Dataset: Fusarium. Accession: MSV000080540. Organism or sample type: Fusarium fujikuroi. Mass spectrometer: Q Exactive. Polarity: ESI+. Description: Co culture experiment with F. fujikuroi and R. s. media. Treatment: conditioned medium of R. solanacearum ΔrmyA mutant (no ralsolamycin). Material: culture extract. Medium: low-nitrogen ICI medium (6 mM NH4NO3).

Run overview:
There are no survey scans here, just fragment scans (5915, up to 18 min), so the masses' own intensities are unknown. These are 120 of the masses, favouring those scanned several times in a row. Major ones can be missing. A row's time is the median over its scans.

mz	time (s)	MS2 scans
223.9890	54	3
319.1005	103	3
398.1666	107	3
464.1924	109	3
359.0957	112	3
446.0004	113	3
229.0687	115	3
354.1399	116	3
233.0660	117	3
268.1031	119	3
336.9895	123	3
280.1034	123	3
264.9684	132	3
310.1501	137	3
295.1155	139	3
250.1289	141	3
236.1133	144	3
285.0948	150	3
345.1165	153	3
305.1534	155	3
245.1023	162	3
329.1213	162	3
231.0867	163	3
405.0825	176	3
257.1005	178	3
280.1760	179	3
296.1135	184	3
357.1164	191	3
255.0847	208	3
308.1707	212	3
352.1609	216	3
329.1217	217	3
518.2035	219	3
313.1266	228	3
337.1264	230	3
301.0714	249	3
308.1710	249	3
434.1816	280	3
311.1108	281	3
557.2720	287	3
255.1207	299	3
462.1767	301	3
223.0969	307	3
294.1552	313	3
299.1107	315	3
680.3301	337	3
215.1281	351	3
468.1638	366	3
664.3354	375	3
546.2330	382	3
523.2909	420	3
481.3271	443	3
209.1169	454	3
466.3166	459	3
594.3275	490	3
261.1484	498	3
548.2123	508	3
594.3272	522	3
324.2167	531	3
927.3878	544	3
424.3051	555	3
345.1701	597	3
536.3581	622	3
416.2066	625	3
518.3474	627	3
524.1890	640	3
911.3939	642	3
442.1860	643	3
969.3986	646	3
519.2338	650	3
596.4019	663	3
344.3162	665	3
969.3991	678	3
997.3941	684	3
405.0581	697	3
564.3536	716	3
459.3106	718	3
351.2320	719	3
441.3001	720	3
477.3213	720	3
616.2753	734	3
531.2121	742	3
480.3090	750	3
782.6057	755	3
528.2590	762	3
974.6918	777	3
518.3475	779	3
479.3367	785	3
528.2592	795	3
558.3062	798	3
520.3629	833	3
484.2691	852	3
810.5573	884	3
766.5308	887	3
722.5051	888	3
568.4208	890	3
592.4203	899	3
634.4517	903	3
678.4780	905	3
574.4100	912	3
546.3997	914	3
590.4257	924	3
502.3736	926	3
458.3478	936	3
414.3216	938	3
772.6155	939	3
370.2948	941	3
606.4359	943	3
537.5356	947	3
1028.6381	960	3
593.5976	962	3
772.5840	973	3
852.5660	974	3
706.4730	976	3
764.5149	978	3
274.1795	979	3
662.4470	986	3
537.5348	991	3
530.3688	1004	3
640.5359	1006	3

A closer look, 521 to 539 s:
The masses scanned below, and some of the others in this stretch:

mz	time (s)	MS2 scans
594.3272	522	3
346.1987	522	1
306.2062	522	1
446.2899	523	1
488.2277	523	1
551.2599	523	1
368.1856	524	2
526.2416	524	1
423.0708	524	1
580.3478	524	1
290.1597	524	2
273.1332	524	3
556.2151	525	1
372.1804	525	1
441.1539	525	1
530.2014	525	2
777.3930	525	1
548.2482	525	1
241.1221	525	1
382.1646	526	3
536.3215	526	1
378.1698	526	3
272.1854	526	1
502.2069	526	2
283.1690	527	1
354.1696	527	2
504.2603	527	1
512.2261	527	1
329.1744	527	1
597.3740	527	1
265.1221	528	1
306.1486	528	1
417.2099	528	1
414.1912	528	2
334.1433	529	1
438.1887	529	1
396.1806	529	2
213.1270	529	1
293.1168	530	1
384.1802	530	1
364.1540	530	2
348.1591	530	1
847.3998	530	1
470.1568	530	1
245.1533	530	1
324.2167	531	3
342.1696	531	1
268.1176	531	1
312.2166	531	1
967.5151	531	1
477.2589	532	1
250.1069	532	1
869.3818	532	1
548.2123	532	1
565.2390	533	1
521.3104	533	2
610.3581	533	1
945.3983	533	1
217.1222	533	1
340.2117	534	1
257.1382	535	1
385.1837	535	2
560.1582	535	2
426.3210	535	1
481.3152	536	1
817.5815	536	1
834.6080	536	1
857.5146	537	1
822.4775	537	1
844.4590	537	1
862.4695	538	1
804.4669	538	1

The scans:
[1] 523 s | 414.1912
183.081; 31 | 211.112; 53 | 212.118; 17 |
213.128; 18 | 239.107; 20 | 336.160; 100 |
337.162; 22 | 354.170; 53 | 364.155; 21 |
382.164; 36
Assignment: C23H28NO6+; most likely C23H27NO6 as [M+H]+. No structure assigned. (p = 0.89).
Peaks:
- 183.081: C13H11O+
- 211.112: C15H15O+
- 213.128: C15H17O+
- 239.107: C16H15O2+
- 336.160: C21H22NO3+ (C2H6O3 lost)
- 354.170: C21H24NO4+ (C2H4O2 lost)
- 364.155: C22H22NO4+

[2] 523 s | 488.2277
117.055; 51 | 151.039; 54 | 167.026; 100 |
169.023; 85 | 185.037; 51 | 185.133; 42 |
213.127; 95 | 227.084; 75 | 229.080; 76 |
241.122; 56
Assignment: Best ion formula, uncertain: C26H34NO8+. (p = 0.58).
Peaks:
- 117.055: C5H9O3+
- 151.039: C8H7O3+
- 185.133: C14H17+
- 213.127: C15H17O+
- 241.122: C16H17O2+

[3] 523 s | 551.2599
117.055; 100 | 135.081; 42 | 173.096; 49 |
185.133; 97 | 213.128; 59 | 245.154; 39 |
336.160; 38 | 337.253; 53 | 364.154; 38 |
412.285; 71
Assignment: Small ions: 135.081 C9H11O+, 117.055 C5H9O3+. Candidate ion formulas, none certain: C28H43N2O5S2+ 0.29. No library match.

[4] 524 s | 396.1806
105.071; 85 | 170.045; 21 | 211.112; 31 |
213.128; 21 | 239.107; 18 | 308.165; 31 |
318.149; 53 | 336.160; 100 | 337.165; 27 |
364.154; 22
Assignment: The ion is C23H26NO5+. (p = 0.99).
Peaks:
- 105.071: C8H9+
- 170.045: C7H8NO4+
- 211.112: C15H15O+
- 213.128: C15H17O+
- 239.107: C16H15O2+
- 308.165: C20H22NO2+ (C3H4O3 lost)
- 318.149: C21H20NO2+ (C2H6O3 lost)
- 336.160: C21H22NO3+ (C2H4O2 lost)
- 364.154: C22H22NO4+ (CH4O lost)

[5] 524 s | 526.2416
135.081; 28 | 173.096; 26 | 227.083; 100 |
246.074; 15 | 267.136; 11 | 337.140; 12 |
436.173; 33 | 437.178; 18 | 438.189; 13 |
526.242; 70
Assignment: Small ions: 135.081 C9H11O+. No formula scored well. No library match.

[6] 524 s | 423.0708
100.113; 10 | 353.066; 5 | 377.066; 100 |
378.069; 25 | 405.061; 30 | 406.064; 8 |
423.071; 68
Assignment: C22H15O9+; most likely C22H14O9 as [M+H]+. No structure assigned. (p = 0.92).
Peaks:
- 353.066: C19H13O7+ (C3H2O2 lost)
- 377.066: C21H13O7+ (CH2O2 lost)
- 405.061: C22H13O8+ (H2O lost)
- 423.071: precursor
Ranked candidates for C22H14O9 [M+H]+:
- 0.20 Aurintricarboxylic acid, O=C(O)C1=CC(=C(c2ccc(O)c(C(=O)O)c2)c2ccc(O)c(C(=O)O)c2)C=CC1=O
- 0.80 not listed

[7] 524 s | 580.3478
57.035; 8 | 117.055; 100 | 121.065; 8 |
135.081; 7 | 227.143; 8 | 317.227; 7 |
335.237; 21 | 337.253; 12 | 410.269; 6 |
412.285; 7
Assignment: Best ion formula, uncertain: C31H50NO9+. A better scan would help confirm this. (p = 0.80).
Peaks:
- 57.035: C3H5O+
- 117.055: C5H9O3+
- 121.065: C8H9O+
- 135.081: C9H11O+
- 227.143: C16H19O+
- 317.227: C24H29+
- 337.253: C24H33O+
- 412.285: C26H38NO3+

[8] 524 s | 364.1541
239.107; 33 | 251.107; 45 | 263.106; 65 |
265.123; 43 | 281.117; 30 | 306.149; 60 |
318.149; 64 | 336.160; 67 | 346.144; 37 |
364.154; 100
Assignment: The ion is C22H22NO4+. (p = 0.96).
Peaks:
- 239.107: C16H15O2+
- 251.107: C17H15O2+
- 265.123: C18H17O2+ (C4H5NO2 lost)
- 306.149: C20H20NO2+ (C2H2O2 lost)
- 318.149: C21H20NO2+ (CH2O2 lost)
- 336.160: C21H22NO3+ (CO lost)
- 346.144: C22H20NO3+ (H2O lost)
- 364.154: precursor

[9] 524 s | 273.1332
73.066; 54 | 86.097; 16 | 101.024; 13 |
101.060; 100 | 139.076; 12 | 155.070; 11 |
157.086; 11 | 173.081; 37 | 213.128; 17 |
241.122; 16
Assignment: Small ions: 157.086 C8H13O3+, 101.060 C5H9O2+, 101.024 C4H5O3+, 86.097 C5H12N+. No formula scored well. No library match.

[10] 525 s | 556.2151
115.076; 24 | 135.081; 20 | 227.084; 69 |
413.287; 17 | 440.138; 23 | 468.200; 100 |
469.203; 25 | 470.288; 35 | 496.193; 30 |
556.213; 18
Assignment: Small ions: 135.081 C9H11O+, 115.076 C6H11O2+. No formula scored well. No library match.

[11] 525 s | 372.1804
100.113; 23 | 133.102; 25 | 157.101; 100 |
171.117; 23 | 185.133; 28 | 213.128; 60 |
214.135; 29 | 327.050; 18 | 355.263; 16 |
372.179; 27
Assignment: Best ion formula, uncertain: C21H26NO5+. (p = 0.79).
Peaks:
- 100.113: C6H14N+
- 133.102: C10H13+
- 157.101: C12H13+
- 171.117: C13H15+
- 185.133: C14H17+
- 213.128: C15H17O+
- 372.179: precursor

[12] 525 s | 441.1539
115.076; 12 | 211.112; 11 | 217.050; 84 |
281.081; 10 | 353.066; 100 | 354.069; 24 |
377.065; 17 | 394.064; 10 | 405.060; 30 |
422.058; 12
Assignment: Small ions: 115.076 C6H11O2+. No formula scored well. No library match.

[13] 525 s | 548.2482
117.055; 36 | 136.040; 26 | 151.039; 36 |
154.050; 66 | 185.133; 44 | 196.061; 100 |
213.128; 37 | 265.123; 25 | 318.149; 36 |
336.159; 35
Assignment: C28H38NO10+; most likely C28H37NO10 as [M+H]+. No structure assigned. (p = 0.92).
Peaks:
- 117.055: C5H9O3+
- 136.040: C7H6NO2+
- 151.039: C8H7O3+
- 154.050: C7H8NO3+
- 185.133: C14H17+
- 196.061: C9H10NO4+
- 213.128: C15H17O+
- 265.123: C18H17O2+
- 336.159: C18H24O6+•

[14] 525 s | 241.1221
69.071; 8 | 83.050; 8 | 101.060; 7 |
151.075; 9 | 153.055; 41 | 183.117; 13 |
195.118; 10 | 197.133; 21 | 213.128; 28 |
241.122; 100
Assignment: Best ion formula, uncertain: C16H17O2+. (p = 0.65).
Peaks:
- 69.071: C5H9+
- 83.050: C5H7O+
- 101.060: C5H9O2+
- 151.075: C9H11O2+ (C7H6 lost)
- 183.117: C14H15+ (C2H2O2 lost)
- 195.118: C15H15+ (CH2O2 lost)
- 197.133: C15H17+ (CO2 lost)
- 213.128: C15H17O+ (CO lost)
- 241.122: precursor

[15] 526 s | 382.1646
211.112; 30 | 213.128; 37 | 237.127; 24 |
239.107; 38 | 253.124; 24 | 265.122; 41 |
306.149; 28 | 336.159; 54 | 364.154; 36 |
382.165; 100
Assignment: The ion is C22H24NO5+. (p = 1.00).
Peaks:
- 211.112: C15H15O+
- 213.128: C15H17O+
- 239.107: C16H15O2+
- 253.124: C17H17O2+
- 265.122: C18H17O2+
- 306.149: C20H20NO2+ (C2H4O3 lost)
- 336.159: C21H22NO3+ (CH2O2 lost)
- 382.165: precursor

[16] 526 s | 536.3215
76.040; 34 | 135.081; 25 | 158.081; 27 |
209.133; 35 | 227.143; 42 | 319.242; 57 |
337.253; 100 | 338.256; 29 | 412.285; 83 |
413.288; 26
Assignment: Small ions: 135.081 C9H11O+. No formula scored well. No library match. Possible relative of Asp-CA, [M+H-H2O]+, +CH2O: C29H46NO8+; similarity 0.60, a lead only.

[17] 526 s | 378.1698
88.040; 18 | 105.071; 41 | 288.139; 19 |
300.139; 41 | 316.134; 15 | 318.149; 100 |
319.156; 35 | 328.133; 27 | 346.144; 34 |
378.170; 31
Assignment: Best ion formula, uncertain: C23H24NO4+. (p = 0.59).
Peaks:
- 88.040: C3H6NO2+
- 105.071: C8H9+
- 288.139: C20H18NO+ (C3H6O3 lost)
- 300.139: C21H18NO+ (C2H6O3 lost)
- 316.134: C21H18NO2+ (C2H6O2 lost)
- 318.149: C21H20NO2+ (C2H4O2 lost)
- 328.133: C22H18NO2+
- 346.144: C22H20NO3+ (CH4O lost)
- 378.170: precursor

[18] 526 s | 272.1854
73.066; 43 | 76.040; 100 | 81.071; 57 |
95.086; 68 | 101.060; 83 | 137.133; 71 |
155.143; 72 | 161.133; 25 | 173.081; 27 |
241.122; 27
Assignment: A weak lead: FA 12:1;O amide of glycine, C14H25NO4, [M+H]+. (p = 0.64).
Peaks:
- 73.066: C4H9O+
- 76.040: C2H6NO2+
- 81.071: C6H9+
- 95.086: C7H11+
- 101.060: C5H9O2+
- 137.133: C10H17+
- 155.143: C10H19O+
- 161.133: C12H17+
- 173.081: C8H13O4+ (C6H13N lost)

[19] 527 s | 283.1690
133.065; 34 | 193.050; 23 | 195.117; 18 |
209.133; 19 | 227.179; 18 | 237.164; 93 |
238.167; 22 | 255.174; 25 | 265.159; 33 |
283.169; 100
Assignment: The ion is C19H23O2+. (p = 1.00).
Peaks:
- 133.065: C9H9O+
- 195.117: C15H15+ (C4H8O2 lost)
- 209.133: C16H17+ (C3H6O2 lost)
- 237.164: C18H21+ (CH2O2 lost)
- 255.174: C18H23O+ (CO lost)
- 265.159: C19H21O+ (H2O lost)
- 283.169: precursor

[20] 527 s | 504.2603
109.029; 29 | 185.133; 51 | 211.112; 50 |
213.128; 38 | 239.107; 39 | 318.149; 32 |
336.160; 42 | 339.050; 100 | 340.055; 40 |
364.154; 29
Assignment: Small ions: 109.029 C6H5O2+. No formula scored well. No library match.

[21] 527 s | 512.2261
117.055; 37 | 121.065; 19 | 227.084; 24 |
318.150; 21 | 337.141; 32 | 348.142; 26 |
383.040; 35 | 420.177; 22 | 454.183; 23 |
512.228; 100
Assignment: Small ions: 121.065 C8H9O+, 117.055 C5H9O3+. No formula scored well. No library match.

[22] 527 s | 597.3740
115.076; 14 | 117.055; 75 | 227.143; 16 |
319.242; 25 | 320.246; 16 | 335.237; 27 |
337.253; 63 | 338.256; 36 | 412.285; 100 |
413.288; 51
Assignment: Best ion formula, uncertain: C31H53N2O9+. This ion alone may not settle the call. (p = 0.60).
Peaks:
- 115.076: C6H11O2+
- 117.055: C5H9O3+
- 319.242: C24H31+
- 320.246: C16H34NO5+
- 338.256: C16H36NO6+
- 412.285: C23H40O6+•
- 413.288: C18H41N2O8+

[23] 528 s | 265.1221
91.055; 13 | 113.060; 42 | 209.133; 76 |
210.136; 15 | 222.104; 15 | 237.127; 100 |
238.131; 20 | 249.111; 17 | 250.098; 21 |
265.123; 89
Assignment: The ion is C18H17O2+. (p = 0.98).
Peaks:
- 91.055: C7H7+
- 113.060: C6H9O2+
- 209.133: C16H17+ (C2O2 lost)
- 222.104: C16H14O+•
- 237.127: C17H17O+ (CO lost)
- 265.123: precursor

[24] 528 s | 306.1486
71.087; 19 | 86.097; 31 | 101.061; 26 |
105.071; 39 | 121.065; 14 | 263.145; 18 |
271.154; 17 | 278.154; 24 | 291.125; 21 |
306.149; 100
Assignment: Best ion formula, uncertain: C20H20NO2+. May be an in-source fragment. (p = 0.57).
Peaks:
- 71.087: C5H11+
- 86.097: C5H12N+
- 101.061: C5H9O2+
- 105.071: C8H9+
- 121.065: C8H9O+
- 278.154: C19H20NO+ (CO lost)
- 291.125: C19H17NO2+•
- 306.149: precursor

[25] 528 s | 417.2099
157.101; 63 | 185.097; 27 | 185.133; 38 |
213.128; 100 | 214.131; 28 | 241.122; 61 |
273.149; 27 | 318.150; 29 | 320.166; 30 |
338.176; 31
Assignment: Likely calcium adduct ion: CaC18H37N2O4S+. (p = 0.62)

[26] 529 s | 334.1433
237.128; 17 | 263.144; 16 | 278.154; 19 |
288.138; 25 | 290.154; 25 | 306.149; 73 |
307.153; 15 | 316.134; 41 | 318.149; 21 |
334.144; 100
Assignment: The ion is C21H20NO3+. (p = 0.93).
Peaks:
- 237.128: C17H17O+ (C4H3NO2 lost)
- 263.144: C19H19O+ (C2HNO2 lost)
- 278.154: C19H20NO+ (C2O2 lost)
- 288.138: C20H18NO+ (CH2O2 lost)
- 290.154: C20H20NO+ (CO2 lost)
- 306.149: C20H20NO2+ (CO lost)
- 316.134: C21H18NO2+ (H2O lost)
- 334.144: precursor

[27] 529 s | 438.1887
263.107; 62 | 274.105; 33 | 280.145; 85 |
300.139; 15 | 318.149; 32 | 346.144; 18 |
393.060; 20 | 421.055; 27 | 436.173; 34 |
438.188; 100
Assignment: Best ion formula, uncertain: C23H29NNaO6+. A better scan would help confirm this. (p = 0.65).
Peaks:
- 263.107: C18H15O2+
- 280.145: C17H21NaO2+•
- 300.139: C21H18NO+
- 318.149: C21H20NO2+
- 346.144: C22H20NO3+
- 438.188: precursor

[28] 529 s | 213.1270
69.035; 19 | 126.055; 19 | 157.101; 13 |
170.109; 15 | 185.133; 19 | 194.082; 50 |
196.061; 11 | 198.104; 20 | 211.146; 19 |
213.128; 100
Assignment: Mass differences fit CO to 185.133. Small ions: 157.101 C12H13+. No formula scored well. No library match.

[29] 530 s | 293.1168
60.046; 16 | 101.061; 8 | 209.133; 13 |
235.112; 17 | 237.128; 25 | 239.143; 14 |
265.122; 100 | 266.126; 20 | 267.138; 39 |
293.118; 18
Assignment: The ion is C19H17O3+. May be an in-source fragment. (p = 0.93).
Peaks:
- 101.061: C5H9O2+
- 209.133: C16H17+ (C3O3 lost)
- 235.112: C17H15O+ (C2H2O2 lost)
- 237.128: C17H17O+ (C2O2 lost)
- 265.122: C18H17O2+ (CO lost)
- 293.118: precursor

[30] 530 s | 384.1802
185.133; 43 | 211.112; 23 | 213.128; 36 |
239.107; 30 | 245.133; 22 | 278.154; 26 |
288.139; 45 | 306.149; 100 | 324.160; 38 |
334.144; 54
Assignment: The ion is C22H26NO5+. (p = 0.97).
Peaks:
- 185.133: C14H17+
- 211.112: C15H15O+
- 213.128: C15H17O+
- 239.107: C16H15O2+
- 245.133: C19H17+
- 288.139: C20H18NO+
- 306.149: C20H20NO2+ (C2H6O3 lost)
- 324.160: C20H22NO3+ (C2H4O2 lost)
- 334.144: C21H20NO3+

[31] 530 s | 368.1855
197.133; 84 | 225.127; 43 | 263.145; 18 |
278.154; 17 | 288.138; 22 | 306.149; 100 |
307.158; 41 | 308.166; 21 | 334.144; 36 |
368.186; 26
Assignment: The ion is C22H26NO4+. (p = 0.99).
Peaks:
- 197.133: C15H17+
- 225.127: C16H17O+
- 263.145: C19H19O+
- 278.154: C19H20NO+ (C3H6O3 lost)
- 288.138: C20H18NO+
- 306.149: C20H20NO2+ (C2H6O2 lost)
- 307.158: C20H21NO2+•
- 308.166: C20H22NO2+ (C2H4O2 lost)
- 334.144: C21H20NO3+
- 368.186: precursor

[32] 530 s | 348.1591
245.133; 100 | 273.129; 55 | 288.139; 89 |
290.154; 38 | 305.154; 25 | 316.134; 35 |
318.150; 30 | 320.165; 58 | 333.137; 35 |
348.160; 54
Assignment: Best ion formula, uncertain: C22H22NO3+. (p = 0.77).
Peaks:
- 245.133: C19H17+
- 273.129: C20H17O+ (C2H5NO2 lost)
- 288.139: C20H18NO+ (C2H4O2 lost)
- 290.154: C20H20NO+ (C2H2O2 lost)
- 305.154: C21H21O2+ (HNCO lost)
- 316.134: C21H18NO2+ (CH4O lost)
- 318.150: C21H20NO2+ (CH2O lost)
- 320.165: C21H22NO2+ (CO lost)
- 333.137: C21H19NO3+•
- 348.160: precursor

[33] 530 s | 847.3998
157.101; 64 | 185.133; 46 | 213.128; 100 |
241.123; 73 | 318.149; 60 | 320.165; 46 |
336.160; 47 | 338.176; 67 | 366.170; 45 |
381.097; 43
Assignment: Small ions: 157.101 C12H13+. No formula scored well. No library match.

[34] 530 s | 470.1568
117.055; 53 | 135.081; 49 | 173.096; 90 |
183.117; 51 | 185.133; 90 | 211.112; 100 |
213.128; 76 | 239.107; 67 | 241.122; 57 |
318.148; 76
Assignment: Small ions: 135.081 C9H11O+, 117.055 C5H9O3+. Candidate ion formulas, none certain: C26H25NNaO6+ 0.15. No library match.

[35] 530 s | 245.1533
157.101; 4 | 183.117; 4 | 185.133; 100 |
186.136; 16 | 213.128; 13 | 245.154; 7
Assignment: The ion is C16H21O2+. (p = 1.00).
Peaks:
- 157.101: C12H13+ (C4H8O2 lost)
- 183.117: C14H15+ (C2H6O2 lost)
- 185.133: C14H17+ (C2H4O2 lost)
- 213.128: C15H17O+ (CH4O lost)
- 245.154: precursor

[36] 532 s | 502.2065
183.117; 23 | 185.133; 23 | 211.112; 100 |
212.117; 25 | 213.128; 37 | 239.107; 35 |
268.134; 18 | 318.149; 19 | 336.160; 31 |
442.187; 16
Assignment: C26H32NO9+; most likely C26H31NO9 as [M+H]+. No structure assigned. (p = 0.94).
Peaks:
- 183.117: C14H15+
- 185.133: C14H17+
- 211.112: C15H15O+
- 213.128: C15H17O+
- 239.107: C16H15O2+
- 268.134: C17H18NO2+
- 318.149: C21H20NO2+
- 336.160: C21H22NO3+
- 442.187: C24H28NO7+ (C2H4O2 lost)

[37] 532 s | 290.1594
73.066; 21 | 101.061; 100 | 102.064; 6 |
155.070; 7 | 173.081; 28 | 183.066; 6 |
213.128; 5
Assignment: C13H24NO6+; most likely C13H20O6 as [M+NH4]+. No structure assigned. (p = 0.86).
Peaks:
- 73.066: C4H9O+
- 101.061: C5H9O2+
- 155.070: C8H11O3+
- 173.081: C8H13O4+

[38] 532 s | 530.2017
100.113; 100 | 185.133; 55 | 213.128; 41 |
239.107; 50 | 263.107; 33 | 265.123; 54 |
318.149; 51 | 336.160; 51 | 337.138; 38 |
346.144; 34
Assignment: The ion is C27H32NO10+. (p = 0.96).
Peaks:
- 100.113: C6H14N+
- 185.133: C14H17+
- 213.128: C15H17O+
- 239.107: C16H15O2+
- 263.107: C18H15O2+
- 265.123: C18H17O2+
- 318.149: C21H20NO2+
- 336.160: C21H22NO3+
- 346.144: C22H20NO3+

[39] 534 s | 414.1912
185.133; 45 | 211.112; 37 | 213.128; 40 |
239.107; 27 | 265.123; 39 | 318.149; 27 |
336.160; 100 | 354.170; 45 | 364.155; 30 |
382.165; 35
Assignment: C23H28NO6+; most likely C23H27NO6 as [M+H]+. No structure assigned. (p = 0.89).
Peaks:
- 185.133: C14H17+
- 211.112: C15H15O+
- 213.128: C15H17O+
- 239.107: C16H15O2+
- 265.123: C18H17O2+
- 318.149: C21H20NO2+
- 336.160: C21H22NO3+ (C2H6O3 lost)
- 354.170: C21H24NO4+ (C2H4O2 lost)
- 364.155: C22H22NO4+
- 382.165: C22H24NO5+ (CH4O lost)

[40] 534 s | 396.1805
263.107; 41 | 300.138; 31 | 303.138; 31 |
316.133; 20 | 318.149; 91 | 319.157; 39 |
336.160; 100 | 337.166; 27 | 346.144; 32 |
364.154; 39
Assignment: The ion is C23H26NO5+. (p = 0.98).
Peaks:
- 263.107: C18H15O2+
- 300.138: C21H18NO+
- 303.138: C21H19O2+ (C2H7NO3 lost)
- 316.133: C18H20O5+•
- 318.149: C21H20NO2+ (C2H6O3 lost)
- 319.157: C21H21NO2+•
- 336.160: C21H22NO3+ (C2H4O2 lost)
- 346.144: C22H20NO3+

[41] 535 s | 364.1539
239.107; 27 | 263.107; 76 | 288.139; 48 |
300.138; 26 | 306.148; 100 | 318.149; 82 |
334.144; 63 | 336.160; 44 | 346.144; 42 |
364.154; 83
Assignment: The ion is C22H22NO4+. (p = 0.96).
Peaks:
- 239.107: C16H15O2+
- 263.107: C18H15O2+
- 288.139: C20H18NO+ (C2H4O3 lost)
- 300.138: C18H20O4+•
- 318.149: C21H20NO2+ (CH2O2 lost)
- 334.144: C21H20NO3+ (CH2O lost)
- 336.160: C21H22NO3+ (CO lost)
- 346.144: C22H20NO3+ (H2O lost)
- 364.154: precursor

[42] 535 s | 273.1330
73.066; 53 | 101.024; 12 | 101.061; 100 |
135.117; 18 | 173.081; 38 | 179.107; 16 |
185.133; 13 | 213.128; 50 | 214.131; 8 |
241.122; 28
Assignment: The ion is C13H21O6+. This ion alone may not settle the call. (p = 0.92).
Peaks:
- 73.066: C4H9O+
- 101.024: C4H5O3+
- 101.061: C5H9O2+
- 135.117: C10H15+
- 173.081: C8H13O4+
- 179.107: C11H15O2+ (C2H6O4 lost)

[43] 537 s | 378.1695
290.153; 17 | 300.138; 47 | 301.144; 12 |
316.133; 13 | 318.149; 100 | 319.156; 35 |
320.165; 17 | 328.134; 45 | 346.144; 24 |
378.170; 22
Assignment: Best ion formula, uncertain: C23H24NO4+. (p = 0.59).
Peaks:
- 300.138: C21H18NO+ (C2H6O3 lost)
- 316.133: C21H18NO2+ (C2H6O2 lost)
- 318.149: C21H20NO2+ (C2H4O2 lost)
- 319.156: C21H21NO2+•
- 320.165: C21H22NO2+ (C2H2O2 lost)
- 328.134: C22H18NO2+
- 346.144: C22H20NO3+ (CH4O lost)
- 378.170: precursor

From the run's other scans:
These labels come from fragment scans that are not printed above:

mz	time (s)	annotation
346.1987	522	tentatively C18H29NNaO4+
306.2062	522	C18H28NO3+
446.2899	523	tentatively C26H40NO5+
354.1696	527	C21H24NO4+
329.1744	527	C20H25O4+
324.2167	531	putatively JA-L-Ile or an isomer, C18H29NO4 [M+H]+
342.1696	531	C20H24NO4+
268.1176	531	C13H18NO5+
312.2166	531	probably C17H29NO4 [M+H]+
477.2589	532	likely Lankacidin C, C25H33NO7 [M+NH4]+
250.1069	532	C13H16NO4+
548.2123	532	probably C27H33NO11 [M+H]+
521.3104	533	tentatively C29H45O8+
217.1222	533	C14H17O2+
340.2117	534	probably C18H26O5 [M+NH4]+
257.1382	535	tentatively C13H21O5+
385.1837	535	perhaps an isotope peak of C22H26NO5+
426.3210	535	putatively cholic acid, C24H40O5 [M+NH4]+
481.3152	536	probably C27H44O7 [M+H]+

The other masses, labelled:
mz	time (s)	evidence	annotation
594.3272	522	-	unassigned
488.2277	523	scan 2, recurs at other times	tentatively C26H34NO8+ (perhaps background, or a peak's tail)
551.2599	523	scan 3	unassigned
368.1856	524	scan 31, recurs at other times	C22H26NO4+ (perhaps background, or a peak's tail)
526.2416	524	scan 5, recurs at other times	unassigned (perhaps background, or a peak's tail)
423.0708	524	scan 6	probably C22H14O9 [M+H]+
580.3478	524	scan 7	tentatively C31H50NO9+
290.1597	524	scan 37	probably C13H20O6 [M+NH4]+
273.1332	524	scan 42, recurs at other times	probably C13H21O6+ (perhaps background, or a peak's tail)
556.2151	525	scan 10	unassigned
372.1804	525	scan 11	tentatively C21H26NO5+
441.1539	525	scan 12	unassigned
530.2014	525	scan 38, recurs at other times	C27H32NO10+ (perhaps background, or a peak's tail)
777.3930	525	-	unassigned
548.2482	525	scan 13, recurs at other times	probably C28H37NO10 [M+H]+ (perhaps background, or a peak's tail)
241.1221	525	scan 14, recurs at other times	tentatively C16H17O2+ (perhaps background, or a peak's tail)
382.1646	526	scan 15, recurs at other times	C22H24NO5+ (perhaps background, or a peak's tail)
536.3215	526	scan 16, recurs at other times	unassigned (perhaps background, or a peak's tail)
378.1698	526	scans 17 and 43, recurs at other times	tentatively C23H24NO4+ (perhaps background, or a peak's tail)
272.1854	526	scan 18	tentatively FA 12:1;O amide of glycine, C14H25NO4 [M+H]+
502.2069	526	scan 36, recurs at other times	probably C26H31NO9 [M+H]+ (perhaps background, or a peak's tail)
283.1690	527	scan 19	C19H23O2+
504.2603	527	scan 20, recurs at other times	unassigned (perhaps background, or a peak's tail)
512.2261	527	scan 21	unassigned
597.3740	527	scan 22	tentatively C31H53N2O9+
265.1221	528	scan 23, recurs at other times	C18H17O2+ (perhaps background, or a peak's tail)
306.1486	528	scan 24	tentatively C20H20NO2+
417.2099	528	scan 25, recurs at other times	probably a calcium adduct ion (perhaps background, or a peak's tail)
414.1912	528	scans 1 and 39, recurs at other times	probably C23H27NO6 [M+H]+ (perhaps background, or a peak's tail)
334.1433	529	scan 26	C21H20NO3+
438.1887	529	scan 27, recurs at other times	tentatively C23H29NNaO6+ (perhaps background, or a peak's tail)
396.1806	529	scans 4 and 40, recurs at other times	C23H26NO5+ (perhaps background, or a peak's tail)
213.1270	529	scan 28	unassigned
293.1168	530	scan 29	probably C19H17O3+
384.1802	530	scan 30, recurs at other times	C22H26NO5+ (perhaps background, or a peak's tail)
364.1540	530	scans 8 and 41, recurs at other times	C22H22NO4+ (perhaps background, or a peak's tail)
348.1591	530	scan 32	tentatively C22H22NO3+
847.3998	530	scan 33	unassigned
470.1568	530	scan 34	unassigned
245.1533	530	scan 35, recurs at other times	C16H21O2+ (perhaps background, or a peak's tail)
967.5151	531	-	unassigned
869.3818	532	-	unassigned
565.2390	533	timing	probably [M+NH4]+ of the molecule that gives 548.2123 (C27H33NO11)
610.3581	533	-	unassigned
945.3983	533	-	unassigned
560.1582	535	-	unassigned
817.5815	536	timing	probably [2M+H]+ of the molecule that gives 426.3210 (putatively cholic acid)
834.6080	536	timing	probably [2M+NH4]+ of the molecule that gives 426.3210 (putatively cholic acid)
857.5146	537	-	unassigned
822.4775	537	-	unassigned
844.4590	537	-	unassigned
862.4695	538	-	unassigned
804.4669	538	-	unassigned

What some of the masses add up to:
- At 532 s, 2 masses probably come from one molecule, C27H33NO11: 548.2123 [M+H]+ and 565.2390 [M+NH4]+.
- At 535 s, 3 masses probably come from one molecule, putatively cholic acid (C24H40O5): 426.3210 [M+NH4]+, 817.5815 [2M+H]+ and 834.6080 [2M+NH4]+.